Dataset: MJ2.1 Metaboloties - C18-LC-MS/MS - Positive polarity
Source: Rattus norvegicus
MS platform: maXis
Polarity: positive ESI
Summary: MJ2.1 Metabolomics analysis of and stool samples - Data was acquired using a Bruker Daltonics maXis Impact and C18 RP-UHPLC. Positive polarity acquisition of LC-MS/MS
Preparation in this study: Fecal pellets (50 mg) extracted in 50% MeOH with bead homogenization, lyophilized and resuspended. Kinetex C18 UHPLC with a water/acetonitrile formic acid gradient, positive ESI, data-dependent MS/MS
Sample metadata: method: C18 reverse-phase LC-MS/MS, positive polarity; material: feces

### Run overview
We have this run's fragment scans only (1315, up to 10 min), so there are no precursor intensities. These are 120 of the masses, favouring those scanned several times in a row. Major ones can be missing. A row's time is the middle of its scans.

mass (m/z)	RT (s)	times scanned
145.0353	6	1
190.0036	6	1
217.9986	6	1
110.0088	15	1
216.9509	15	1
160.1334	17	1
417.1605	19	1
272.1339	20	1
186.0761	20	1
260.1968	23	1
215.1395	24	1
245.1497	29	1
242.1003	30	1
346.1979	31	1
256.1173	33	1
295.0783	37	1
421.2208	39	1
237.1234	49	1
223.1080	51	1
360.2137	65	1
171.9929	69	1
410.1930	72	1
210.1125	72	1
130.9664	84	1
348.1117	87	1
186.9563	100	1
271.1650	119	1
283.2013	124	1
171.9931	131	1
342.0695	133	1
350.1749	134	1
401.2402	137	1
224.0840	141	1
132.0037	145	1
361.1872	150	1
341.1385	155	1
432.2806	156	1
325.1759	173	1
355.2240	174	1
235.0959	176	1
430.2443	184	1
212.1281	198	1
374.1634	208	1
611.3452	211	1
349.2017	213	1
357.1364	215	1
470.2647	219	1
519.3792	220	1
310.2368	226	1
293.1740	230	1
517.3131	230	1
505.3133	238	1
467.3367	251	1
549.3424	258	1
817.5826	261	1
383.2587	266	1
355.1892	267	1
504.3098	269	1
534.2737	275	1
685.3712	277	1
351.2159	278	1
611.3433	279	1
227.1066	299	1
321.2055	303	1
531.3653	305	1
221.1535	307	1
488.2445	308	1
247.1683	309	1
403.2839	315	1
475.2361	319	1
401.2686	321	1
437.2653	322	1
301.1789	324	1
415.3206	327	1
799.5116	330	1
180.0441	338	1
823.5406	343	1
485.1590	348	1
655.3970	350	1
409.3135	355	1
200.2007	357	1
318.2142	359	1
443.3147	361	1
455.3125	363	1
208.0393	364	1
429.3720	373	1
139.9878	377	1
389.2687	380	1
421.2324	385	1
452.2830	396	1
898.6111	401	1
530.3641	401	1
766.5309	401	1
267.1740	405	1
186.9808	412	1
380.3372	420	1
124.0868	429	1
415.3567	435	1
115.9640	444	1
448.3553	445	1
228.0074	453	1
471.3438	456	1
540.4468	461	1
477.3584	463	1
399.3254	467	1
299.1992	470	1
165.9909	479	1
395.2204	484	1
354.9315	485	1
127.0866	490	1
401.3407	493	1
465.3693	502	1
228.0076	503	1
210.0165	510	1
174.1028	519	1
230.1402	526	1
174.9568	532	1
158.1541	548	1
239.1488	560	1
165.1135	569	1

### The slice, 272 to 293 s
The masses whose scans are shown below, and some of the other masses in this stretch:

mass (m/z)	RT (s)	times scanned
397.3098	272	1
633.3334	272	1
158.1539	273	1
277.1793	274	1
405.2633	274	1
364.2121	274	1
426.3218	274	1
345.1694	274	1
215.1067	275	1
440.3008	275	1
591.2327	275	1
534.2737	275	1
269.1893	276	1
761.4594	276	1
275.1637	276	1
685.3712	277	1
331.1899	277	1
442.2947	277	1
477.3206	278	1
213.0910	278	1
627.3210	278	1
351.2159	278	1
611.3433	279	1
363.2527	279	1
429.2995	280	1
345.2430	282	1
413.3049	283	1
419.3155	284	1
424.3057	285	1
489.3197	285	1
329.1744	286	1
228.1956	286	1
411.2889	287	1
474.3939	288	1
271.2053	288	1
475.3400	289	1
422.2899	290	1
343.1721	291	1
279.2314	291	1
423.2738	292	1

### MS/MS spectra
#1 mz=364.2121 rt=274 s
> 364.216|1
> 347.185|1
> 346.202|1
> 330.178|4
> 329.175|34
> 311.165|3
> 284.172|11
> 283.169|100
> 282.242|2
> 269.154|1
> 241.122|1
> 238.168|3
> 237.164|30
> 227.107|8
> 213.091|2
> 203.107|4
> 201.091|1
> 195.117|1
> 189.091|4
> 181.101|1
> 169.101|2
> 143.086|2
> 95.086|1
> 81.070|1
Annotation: Composition C20H30NO5+; not identified further.
Assigned peaks:
- 364.216: precursor
- 329.175: C20H25O4+ loss of H2O + NH3
- 283.169: C19H23O2+
- 237.164: C18H21+
- 189.091: C12H13O2+

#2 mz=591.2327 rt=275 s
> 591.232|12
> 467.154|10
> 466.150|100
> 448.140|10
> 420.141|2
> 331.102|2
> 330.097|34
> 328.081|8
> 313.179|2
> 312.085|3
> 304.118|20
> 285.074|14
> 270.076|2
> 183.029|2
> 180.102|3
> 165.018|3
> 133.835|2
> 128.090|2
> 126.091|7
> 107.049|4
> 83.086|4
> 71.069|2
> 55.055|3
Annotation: Best formula C33H35FN2O5S as [M+H]+; not identified further.
Assigned peaks:
- 591.232: precursor
- 466.150: C26H25FNO4S+
- 448.140: C26H23FNO3S+
- 330.097: C18H17FNO2S+
- 328.081: C18H15FNO2S+
- 126.091: C7H12NO+
- 83.086: C6H11+

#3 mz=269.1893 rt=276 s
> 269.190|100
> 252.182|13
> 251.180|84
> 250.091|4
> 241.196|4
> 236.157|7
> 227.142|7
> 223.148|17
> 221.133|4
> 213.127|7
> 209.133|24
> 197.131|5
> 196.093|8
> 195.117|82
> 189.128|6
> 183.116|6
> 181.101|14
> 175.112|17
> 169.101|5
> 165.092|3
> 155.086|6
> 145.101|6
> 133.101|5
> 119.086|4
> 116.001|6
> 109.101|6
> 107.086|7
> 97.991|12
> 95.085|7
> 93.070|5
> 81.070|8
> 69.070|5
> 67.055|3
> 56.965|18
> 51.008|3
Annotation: Composition C19H25O+; not identified further.
Assigned peaks:
- 269.190: precursor
- 251.180: C19H23+ loss of H2O
- 241.196: C18H25+ loss of CO
- 223.148: C17H19+ loss of C2H6O
- 221.133: C17H17+
- 213.127: C15H17O+ loss of C4H8
- 209.133: C16H17+ loss of C3H8O
- 195.117: C15H15+ loss of C4H10O
- 189.128: C13H17O+ loss of C6H8
- 183.116: C14H15+ loss of C5H10O
- 181.101: C14H13+ loss of C5H12O
- 175.112: C12H15O+ loss of C7H10
- 169.101: C13H13+
- 155.086: C12H11+
- 145.101: C11H13+
- 133.101: C10H13+
- 119.086: C9H11+
- 109.101: C8H13+
- 107.086: C8H11+
- 95.085: C7H11+
- 93.070: C7H9+
- 81.070: C6H9+
- 69.070: C5H9+

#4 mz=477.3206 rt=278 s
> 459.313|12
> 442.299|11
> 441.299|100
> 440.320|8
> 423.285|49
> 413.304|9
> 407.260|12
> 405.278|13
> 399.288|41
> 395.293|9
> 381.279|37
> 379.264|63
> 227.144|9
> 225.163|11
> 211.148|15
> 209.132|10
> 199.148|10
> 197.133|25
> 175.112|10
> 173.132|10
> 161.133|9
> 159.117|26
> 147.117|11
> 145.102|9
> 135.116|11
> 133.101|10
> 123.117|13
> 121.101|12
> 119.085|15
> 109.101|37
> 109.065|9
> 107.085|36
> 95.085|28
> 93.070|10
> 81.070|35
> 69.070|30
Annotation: Composition C28H45O6+; not identified further.
Assigned peaks:
- 459.313: C28H43O5+ loss of H2O
- 441.299: C28H41O4+ loss of 2 H2O
- 413.304: C27H41O3+ loss of CH2O2 + H2O
- 407.260: C27H35O3+
- 405.278: C28H37O2+
- 399.288: C26H39O3+ loss of C2H6O3
- 395.293: C27H39O2+
- 381.279: C26H37O2+
- 379.264: C26H35O2+
- 227.144: C16H19O+
- 225.163: C17H21+
- 211.148: C16H19+
- 209.132: C16H17+
- 199.148: C15H19+
- 197.133: C15H17+
- 175.112: C12H15O+
- 173.132: C13H17+
- 161.133: C12H17+
- 159.117: C12H15+
- 147.117: C11H15+
- 145.102: C11H13+
- 135.116: C10H15+
- 133.101: C10H13+
- 123.117: C9H15+
- 121.101: C9H13+
- 119.085: C9H11+
- 109.101: C8H13+
- 109.065: C7H9O+
- 107.085: C8H11+
- 95.085: C7H11+
- 93.070: C7H9+
- 81.070: C6H9+
- 69.070: C5H9+

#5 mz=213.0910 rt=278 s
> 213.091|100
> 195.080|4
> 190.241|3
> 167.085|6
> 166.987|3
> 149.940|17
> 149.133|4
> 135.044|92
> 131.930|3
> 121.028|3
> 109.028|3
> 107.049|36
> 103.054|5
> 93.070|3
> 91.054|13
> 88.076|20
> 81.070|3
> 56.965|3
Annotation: Composition C14H13O2+; not identified further.
Assigned peaks:
- 213.091: precursor
- 195.080: C14H11O+ loss of H2O
- 167.085: C13H11+ loss of CH2O2
- 135.044: C8H7O2+ loss of C6H6
- 107.049: C7H7O+
- 103.054: C8H7+
- 91.054: C7H7+

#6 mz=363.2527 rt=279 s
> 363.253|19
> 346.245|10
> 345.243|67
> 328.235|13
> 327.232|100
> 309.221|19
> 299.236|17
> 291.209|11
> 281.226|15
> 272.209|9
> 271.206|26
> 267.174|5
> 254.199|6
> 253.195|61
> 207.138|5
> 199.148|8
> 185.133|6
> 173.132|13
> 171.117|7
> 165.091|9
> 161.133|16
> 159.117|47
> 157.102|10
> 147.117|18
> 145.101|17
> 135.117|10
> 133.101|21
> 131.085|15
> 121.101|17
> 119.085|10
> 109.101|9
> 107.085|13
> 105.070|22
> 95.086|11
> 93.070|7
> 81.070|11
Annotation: Level 3: related to the [M+H]+ ion of Digitoxigenin, CC12CCC(O)CC1CCC1C2CCC2(C)C(C3=CC(=O)OC3)CCC12O, with -C (-12.0000 Da). Formula C22H34O4, [M+H]+. The link is tentative.
Assigned peaks:
- 363.253: precursor
- 345.243: C22H33O3+ loss of H2O
- 327.232: C22H31O2+ loss of 2 H2O
- 309.221: C22H29O+ loss of 3 H2O
- 281.226: C21H29+
- 199.148: C15H19+
- 185.133: C14H17+
- 173.132: C13H17+
- 171.117: C13H15+
- 165.091: C10H13O2+
- 161.133: C12H17+
- 159.117: C12H15+
- 157.102: C12H13+
- 147.117: C11H15+
- 145.101: C11H13+
- 135.117: C10H15+
- 133.101: C10H13+
- 131.085: C10H11+
- 121.101: C9H13+
- 119.085: C9H11+
- 109.101: C8H13+
- 107.085: C8H11+
- 105.070: C8H9+
- 95.086: C7H11+
- 93.070: C7H9+
- 81.070: C6H9+

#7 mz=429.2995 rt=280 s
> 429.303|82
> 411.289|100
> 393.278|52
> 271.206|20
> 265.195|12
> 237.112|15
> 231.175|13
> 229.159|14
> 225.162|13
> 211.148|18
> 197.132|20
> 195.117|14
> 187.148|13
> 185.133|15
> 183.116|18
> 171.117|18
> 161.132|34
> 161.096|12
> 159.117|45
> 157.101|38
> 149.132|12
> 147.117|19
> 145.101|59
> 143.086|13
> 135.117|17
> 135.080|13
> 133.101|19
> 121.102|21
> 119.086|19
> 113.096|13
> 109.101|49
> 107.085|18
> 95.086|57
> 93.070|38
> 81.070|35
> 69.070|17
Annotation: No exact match. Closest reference: Gitoxigenin, CC12CCC(O)CC1CCC1C2CCC2(C)C(C3=CC(=O)OC3)C(O)CC12O ([M+H-H2O]+ 373.2373), shifted by +56.0626 (+C4H8). That gives C27H41O4+. Treat the relationship as a lead only.
Assigned peaks:
- 429.303: precursor
- 411.289: C27H39O3+ loss of H2O
- 393.278: C27H37O2+ loss of 2 H2O
- 265.195: C20H25+
- 211.148: C16H19+
- 197.132: C15H17+
- 195.117: C15H15+
- 187.148: C14H19+
- 185.133: C14H17+
- 183.116: C14H15+
- 171.117: C13H15+
- 161.132: C12H17+
- 159.117: C12H15+
- 157.101: C12H13+
- 149.132: C11H17+
- 147.117: C11H15+
- 145.101: C11H13+
- 143.086: C11H11+
- 135.117: C10H15+
- 133.101: C10H13+
- 121.102: C9H13+
- 119.086: C9H11+
- 109.101: C8H13+
- 107.085: C8H11+
- 95.086: C7H11+
- 93.070: C7H9+
- 81.070: C6H9+

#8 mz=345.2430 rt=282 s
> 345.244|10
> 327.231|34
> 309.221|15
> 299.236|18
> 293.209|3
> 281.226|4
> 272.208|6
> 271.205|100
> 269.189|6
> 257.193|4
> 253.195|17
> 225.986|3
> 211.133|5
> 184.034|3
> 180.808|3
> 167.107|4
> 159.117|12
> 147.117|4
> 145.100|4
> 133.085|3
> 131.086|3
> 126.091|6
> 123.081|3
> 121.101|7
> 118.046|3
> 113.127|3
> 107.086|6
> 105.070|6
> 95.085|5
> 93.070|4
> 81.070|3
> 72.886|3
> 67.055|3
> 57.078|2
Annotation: Appears at about the same time as scan 6, and together they fit one molecule, C22H34O4, as [M+H]+ there and [M+H-H2O]+ here. That would make the ion C22H33O3+.
Assigned peaks:
- 345.244: precursor
- 327.231: C22H31O2+ loss of H2O
- 309.221: C22H29O+ loss of 2 H2O
- 299.236: C21H31O+ loss of CH2O2
- 271.205: C19H27O+ loss of C3H6O2
- 269.189: C19H25O+ loss of C3H8O2
- 253.195: C19H25+ loss of C3H8O3
- 211.133: C12H19O3+
- 159.117: C12H15+
- 121.101: C9H13+
- 107.086: C8H11+
- 105.070: C8H9+
- 95.085: C7H11+

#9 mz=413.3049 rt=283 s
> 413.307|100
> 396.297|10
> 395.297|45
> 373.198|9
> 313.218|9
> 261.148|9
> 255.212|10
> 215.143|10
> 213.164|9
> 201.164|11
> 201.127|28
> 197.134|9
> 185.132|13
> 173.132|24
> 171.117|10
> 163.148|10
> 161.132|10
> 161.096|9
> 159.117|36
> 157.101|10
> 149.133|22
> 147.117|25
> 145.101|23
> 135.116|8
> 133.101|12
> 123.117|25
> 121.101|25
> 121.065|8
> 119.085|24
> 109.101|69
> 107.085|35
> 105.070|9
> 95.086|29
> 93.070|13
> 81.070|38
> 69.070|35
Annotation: Composition C27H41O3+; not identified further.
Structure candidates for C27H40O3 [M+H]+, most likely first:
- Calcipotriol, C=C1C(=CC=C2CCCC3(C)C2CCC3C(C)C=CC(O)C2CC2)CC(O)CC1O, p=0.27
- none of these, p=0.73
Assigned peaks:
- 413.307: precursor
- 313.218: C21H29O2+
- 261.148: C16H21O3+
- 255.212: C19H27+
- 215.143: C15H19O+
- 213.164: C16H21+
- 201.164: C15H21+
- 201.127: C14H17O+
- 185.132: C14H17+
- 173.132: C13H17+
- 171.117: C13H15+
- 163.148: C12H19+
- 161.132: C12H17+
- 161.096: C11H13O+
- 159.117: C12H15+
- 157.101: C12H13+
- 149.133: C11H17+
- 147.117: C11H15+
- 145.101: C11H13+
- 135.116: C10H15+
- 133.101: C10H13+
- 123.117: C9H15+
- 121.101: C9H13+
- 121.065: C8H9O+
- 119.085: C9H11+
- 109.101: C8H13+
- 107.085: C8H11+
- 105.070: C8H9+
- 95.086: C7H11+
- 93.070: C7H9+
- 81.070: C6H9+
- 69.070: C5H9+

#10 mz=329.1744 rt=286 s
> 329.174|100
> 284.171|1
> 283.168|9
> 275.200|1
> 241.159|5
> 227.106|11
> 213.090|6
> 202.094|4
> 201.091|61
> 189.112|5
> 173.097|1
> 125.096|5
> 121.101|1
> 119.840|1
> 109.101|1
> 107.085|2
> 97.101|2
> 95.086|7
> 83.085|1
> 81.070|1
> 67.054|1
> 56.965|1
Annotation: Level 3: related to the [M+H]+ ion of 1,4a-dimethyl-9-oxo-7-propan-2-yl-3,4,10,10a-tetrahydro-2H-phenanthrene-1-carboxylic acid, CC(C)c1ccc2c(c1)C(=O)CC1C(C)(C(=O)O)CCCC21C, with +O -H2 (+13.9793 Da). Formula C20H24O4, [M+H]+. Treat the relationship as a lead only.
Assigned peaks:
- 329.174: precursor
- 241.159: C17H21O+ loss of C3H4O3
- 227.106: C15H15O2+
- 213.090: C14H13O2+
- 201.091: C13H13O2+
- 173.097: C12H13O+
- 107.085: C8H11+

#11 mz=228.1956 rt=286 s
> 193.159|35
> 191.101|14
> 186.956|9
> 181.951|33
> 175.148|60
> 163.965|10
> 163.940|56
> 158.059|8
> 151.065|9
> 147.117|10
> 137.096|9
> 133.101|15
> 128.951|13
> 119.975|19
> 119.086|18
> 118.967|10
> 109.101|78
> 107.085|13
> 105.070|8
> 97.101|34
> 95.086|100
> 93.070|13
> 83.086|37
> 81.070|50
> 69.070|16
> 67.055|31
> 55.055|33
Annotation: Composition C13H26NO2+; not identified further.
Assigned peaks:
- 193.159: C13H21O+ loss of H2O + NH3
- 175.148: C13H19+ loss of 2 H2O + NH3
- 147.117: C11H15+
- 133.101: C10H13+
- 119.086: C9H11+
- 109.101: C8H13+
- 107.085: C8H11+
- 105.070: C8H9+
- 97.101: C7H13+
- 95.086: C7H11+
- 93.070: C7H9+
- 83.086: C6H11+
- 81.070: C6H9+
- 69.070: C5H9+
- 67.055: C5H7+
- 55.055: C4H7+

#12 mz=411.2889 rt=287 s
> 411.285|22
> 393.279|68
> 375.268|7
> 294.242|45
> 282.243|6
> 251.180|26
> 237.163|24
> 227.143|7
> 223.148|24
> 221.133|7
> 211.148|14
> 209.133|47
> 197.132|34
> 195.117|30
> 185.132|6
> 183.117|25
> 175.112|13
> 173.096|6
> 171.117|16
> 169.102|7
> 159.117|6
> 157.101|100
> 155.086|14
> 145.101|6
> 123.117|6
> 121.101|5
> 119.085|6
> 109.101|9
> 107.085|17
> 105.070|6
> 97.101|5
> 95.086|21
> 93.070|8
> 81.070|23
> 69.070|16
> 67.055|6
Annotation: Composition C27H39O3+; not identified further. Likely class: Steroids and steroid derivatives.
Assigned peaks:
- 411.285: precursor
- 393.279: C27H37O2+ loss of H2O
- 375.268: C27H35O+ loss of 2 H2O
- 251.180: C19H23+
- 237.163: C18H21+
- 227.143: C16H19O+
- 223.148: C17H19+
- 221.133: C17H17+
- 211.148: C16H19+
- 209.133: C16H17+
- 197.132: C15H17+
- 195.117: C15H15+
- 185.132: C14H17+
- 183.117: C14H15+
- 175.112: C12H15O+
- 173.096: C12H13O+
- 171.117: C13H15+
- 169.102: C13H13+
- 159.117: C12H15+
- 157.101: C12H13+
- 155.086: C12H11+
- 145.101: C11H13+
- 123.117: C9H15+
- 121.101: C9H13+
- 119.085: C9H11+
- 109.101: C8H13+
- 107.085: C8H11+
- 105.070: C8H9+
- 97.101: C7H13+
- 95.086: C7H11+
- 93.070: C7H9+
- 81.070: C6H9+
- 69.070: C5H9+
- 67.055: C5H7+

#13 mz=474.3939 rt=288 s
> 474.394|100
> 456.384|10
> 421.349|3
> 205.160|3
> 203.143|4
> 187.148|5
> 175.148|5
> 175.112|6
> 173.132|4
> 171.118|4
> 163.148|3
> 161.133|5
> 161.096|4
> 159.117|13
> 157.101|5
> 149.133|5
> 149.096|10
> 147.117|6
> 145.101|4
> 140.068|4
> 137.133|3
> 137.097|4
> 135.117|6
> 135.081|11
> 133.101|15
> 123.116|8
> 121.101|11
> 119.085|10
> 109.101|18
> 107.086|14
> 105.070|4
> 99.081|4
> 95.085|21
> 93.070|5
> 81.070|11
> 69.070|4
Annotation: Composition C30H52NO3+; not identified further.
Assigned peaks:
- 474.394: precursor
- 456.384: C30H50NO2+ loss of H2O
- 205.160: C14H21O+
- 203.143: C14H19O+
- 187.148: C14H19+
- 175.148: C13H19+
- 175.112: C12H15O+
- 173.132: C13H17+
- 171.118: C13H15+
- 163.148: C12H19+
- 161.133: C12H17+
- 161.096: C11H13O+
- 159.117: C12H15+
- 157.101: C12H13+
- 149.133: C11H17+
- 149.096: C10H13O+
- 147.117: C11H15+
- 145.101: C11H13+
- 137.133: C10H17+
- 137.097: C9H13O+
- 135.117: C10H15+
- 135.081: C9H11O+
- 133.101: C10H13+
- 123.116: C9H15+
- 121.101: C9H13+
- 119.085: C9H11+
- 109.101: C8H13+
- 107.086: C8H11+
- 105.070: C8H9+
- 99.081: C6H11O+
- 95.085: C7H11+
- 93.070: C7H9+
- 81.070: C6H9+
- 69.070: C5H9+

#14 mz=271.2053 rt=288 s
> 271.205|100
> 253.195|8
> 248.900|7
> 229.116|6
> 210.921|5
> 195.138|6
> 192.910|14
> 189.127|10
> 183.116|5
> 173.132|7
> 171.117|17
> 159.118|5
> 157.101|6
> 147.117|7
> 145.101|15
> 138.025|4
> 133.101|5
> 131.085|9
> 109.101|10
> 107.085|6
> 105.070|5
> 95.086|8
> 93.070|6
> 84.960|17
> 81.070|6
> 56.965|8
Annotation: Composition C19H27O+; not identified further.
Structure candidates, most likely first:
- CC12CCC3C(CC(O)C4=CCCCC43C)C1CCC2=O as [M+H-H2O]+, p=0.14
- Androsta-3,5-dien-17-one, CC12CCC3C(CC=C4C=CCCC43C)C1CCC2=O as [M+H]+, p=0.09
- CC12CCC3C(=CC=C4CCCCC43C)C1CCC2=O as [M+H]+, p=0.09
- none of these, p=0.68
Assigned peaks:
- 271.205: precursor
- 253.195: C19H25+ loss of H2O
- 189.127: C13H17O+ loss of C6H10
- 183.116: C14H15+ loss of C5H12O
- 173.132: C13H17+ loss of C6H10O
- 171.117: C13H15+
- 159.118: C12H15+
- 157.101: C12H13+
- 147.117: C11H15+
- 145.101: C11H13+
- 133.101: C10H13+
- 131.085: C10H11+
- 109.101: C8H13+
- 107.085: C8H11+
- 105.070: C8H9+
- 95.086: C7H11+
- 93.070: C7H9+
- 81.070: C6H9+

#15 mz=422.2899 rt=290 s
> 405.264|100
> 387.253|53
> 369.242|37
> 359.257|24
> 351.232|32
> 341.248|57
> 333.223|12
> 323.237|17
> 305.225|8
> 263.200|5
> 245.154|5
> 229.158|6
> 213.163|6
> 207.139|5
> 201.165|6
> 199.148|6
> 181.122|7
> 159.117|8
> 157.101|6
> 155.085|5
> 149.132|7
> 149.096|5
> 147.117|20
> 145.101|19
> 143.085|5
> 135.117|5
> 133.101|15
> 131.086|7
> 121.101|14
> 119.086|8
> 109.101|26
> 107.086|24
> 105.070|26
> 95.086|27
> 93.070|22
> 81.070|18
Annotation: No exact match. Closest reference: 12-Ketolithocholic acid, CC(CCC(=O)O)C1CCC2C3CCC4CC(O)CCC4(C)C3CC(=O)C12C ([M+NH4]+ 408.3108), shifted by +13.9793 (+O -H2). That gives C24H36O5 ([M+NH4]+). Treat the relationship as a lead only.
Assigned peaks:
- 405.264: C24H37O5+ loss of NH3
- 387.253: C24H35O4+ loss of H2O + NH3
- 369.242: C24H33O3+ loss of 2 H2O + NH3
- 351.232: C24H31O2+
- 323.237: C23H31O+
- 245.154: C16H21O2+
- 229.158: C16H21O+
- 201.165: C15H21+
- 199.148: C15H19+
- 159.117: C12H15+
- 157.101: C12H13+
- 149.132: C11H17+
- 149.096: C10H13O+
- 147.117: C11H15+
- 145.101: C11H13+
- 143.085: C11H11+
- 135.117: C10H15+
- 133.101: C10H13+
- 131.086: C10H11+
- 121.101: C9H13+
- 119.086: C9H11+
- 109.101: C8H13+
- 107.086: C8H11+
- 105.070: C8H9+
- 95.086: C7H11+
- 93.070: C7H9+
- 81.070: C6H9+

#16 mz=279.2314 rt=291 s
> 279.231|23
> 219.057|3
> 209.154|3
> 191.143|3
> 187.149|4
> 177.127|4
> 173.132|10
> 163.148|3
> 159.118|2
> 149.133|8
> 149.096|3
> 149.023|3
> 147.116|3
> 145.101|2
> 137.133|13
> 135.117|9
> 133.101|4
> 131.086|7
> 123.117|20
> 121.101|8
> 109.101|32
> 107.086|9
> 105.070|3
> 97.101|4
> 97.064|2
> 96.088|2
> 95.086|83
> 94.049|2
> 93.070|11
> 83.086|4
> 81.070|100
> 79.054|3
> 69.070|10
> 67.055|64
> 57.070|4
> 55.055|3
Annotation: Composition C18H31O2+; not identified further. Likely class: Fatty Acyls.
Assigned peaks:
- 279.231: precursor
- 149.133: C11H17+
- 137.133: C10H17+
- 135.117: C10H15+
- 133.101: C10H13+
- 131.086: C10H11+
- 123.117: C9H15+
- 121.101: C9H13+
- 109.101: C8H13+
- 107.086: C8H11+
- 95.086: C7H11+
- 93.070: C7H9+
- 81.070: C6H9+
- 69.070: C5H9+
- 67.055: C5H7+
- 57.070: C4H9+

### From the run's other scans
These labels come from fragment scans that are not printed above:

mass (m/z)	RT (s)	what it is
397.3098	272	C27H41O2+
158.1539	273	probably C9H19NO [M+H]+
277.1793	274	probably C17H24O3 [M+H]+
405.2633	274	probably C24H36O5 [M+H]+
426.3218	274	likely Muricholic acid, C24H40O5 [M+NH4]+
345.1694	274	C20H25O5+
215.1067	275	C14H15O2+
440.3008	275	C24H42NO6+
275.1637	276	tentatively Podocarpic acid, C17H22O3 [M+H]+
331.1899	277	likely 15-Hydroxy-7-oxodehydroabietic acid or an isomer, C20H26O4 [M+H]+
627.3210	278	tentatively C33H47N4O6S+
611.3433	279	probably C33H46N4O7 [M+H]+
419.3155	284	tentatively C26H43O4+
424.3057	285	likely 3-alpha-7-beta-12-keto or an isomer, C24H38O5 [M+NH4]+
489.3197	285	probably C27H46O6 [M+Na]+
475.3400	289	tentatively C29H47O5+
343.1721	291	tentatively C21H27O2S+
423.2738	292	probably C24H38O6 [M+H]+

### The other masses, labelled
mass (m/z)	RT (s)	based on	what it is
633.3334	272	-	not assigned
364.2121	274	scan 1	C20H30NO5+
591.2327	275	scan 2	probably C33H35FN2O5S [M+H]+
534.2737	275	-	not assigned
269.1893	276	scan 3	C19H25O+
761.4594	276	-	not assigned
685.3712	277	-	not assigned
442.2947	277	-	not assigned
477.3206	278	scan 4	C28H45O6+
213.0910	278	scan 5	C14H13O2+
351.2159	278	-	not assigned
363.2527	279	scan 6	probably C22H34O4 [M+H]+
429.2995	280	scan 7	C27H41O4+
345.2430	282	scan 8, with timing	probably [M+H-H2O]+ of the molecule that gives 363.2527 (C22H34O4)
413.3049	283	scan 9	C27H41O3+
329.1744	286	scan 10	probably C20H24O4 [M+H]+
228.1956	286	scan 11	C13H26NO2+
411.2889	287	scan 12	C27H39O3+
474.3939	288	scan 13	C30H52NO3+
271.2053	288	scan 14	C19H27O+
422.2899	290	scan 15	probably C24H36O5 [M+NH4]+
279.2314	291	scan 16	C18H31O2+

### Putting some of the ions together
- At 279 s, 2 masses probably come from one molecule, C22H34O4: 363.2527 [M+H]+ and 345.2430 [M+H-H2O]+.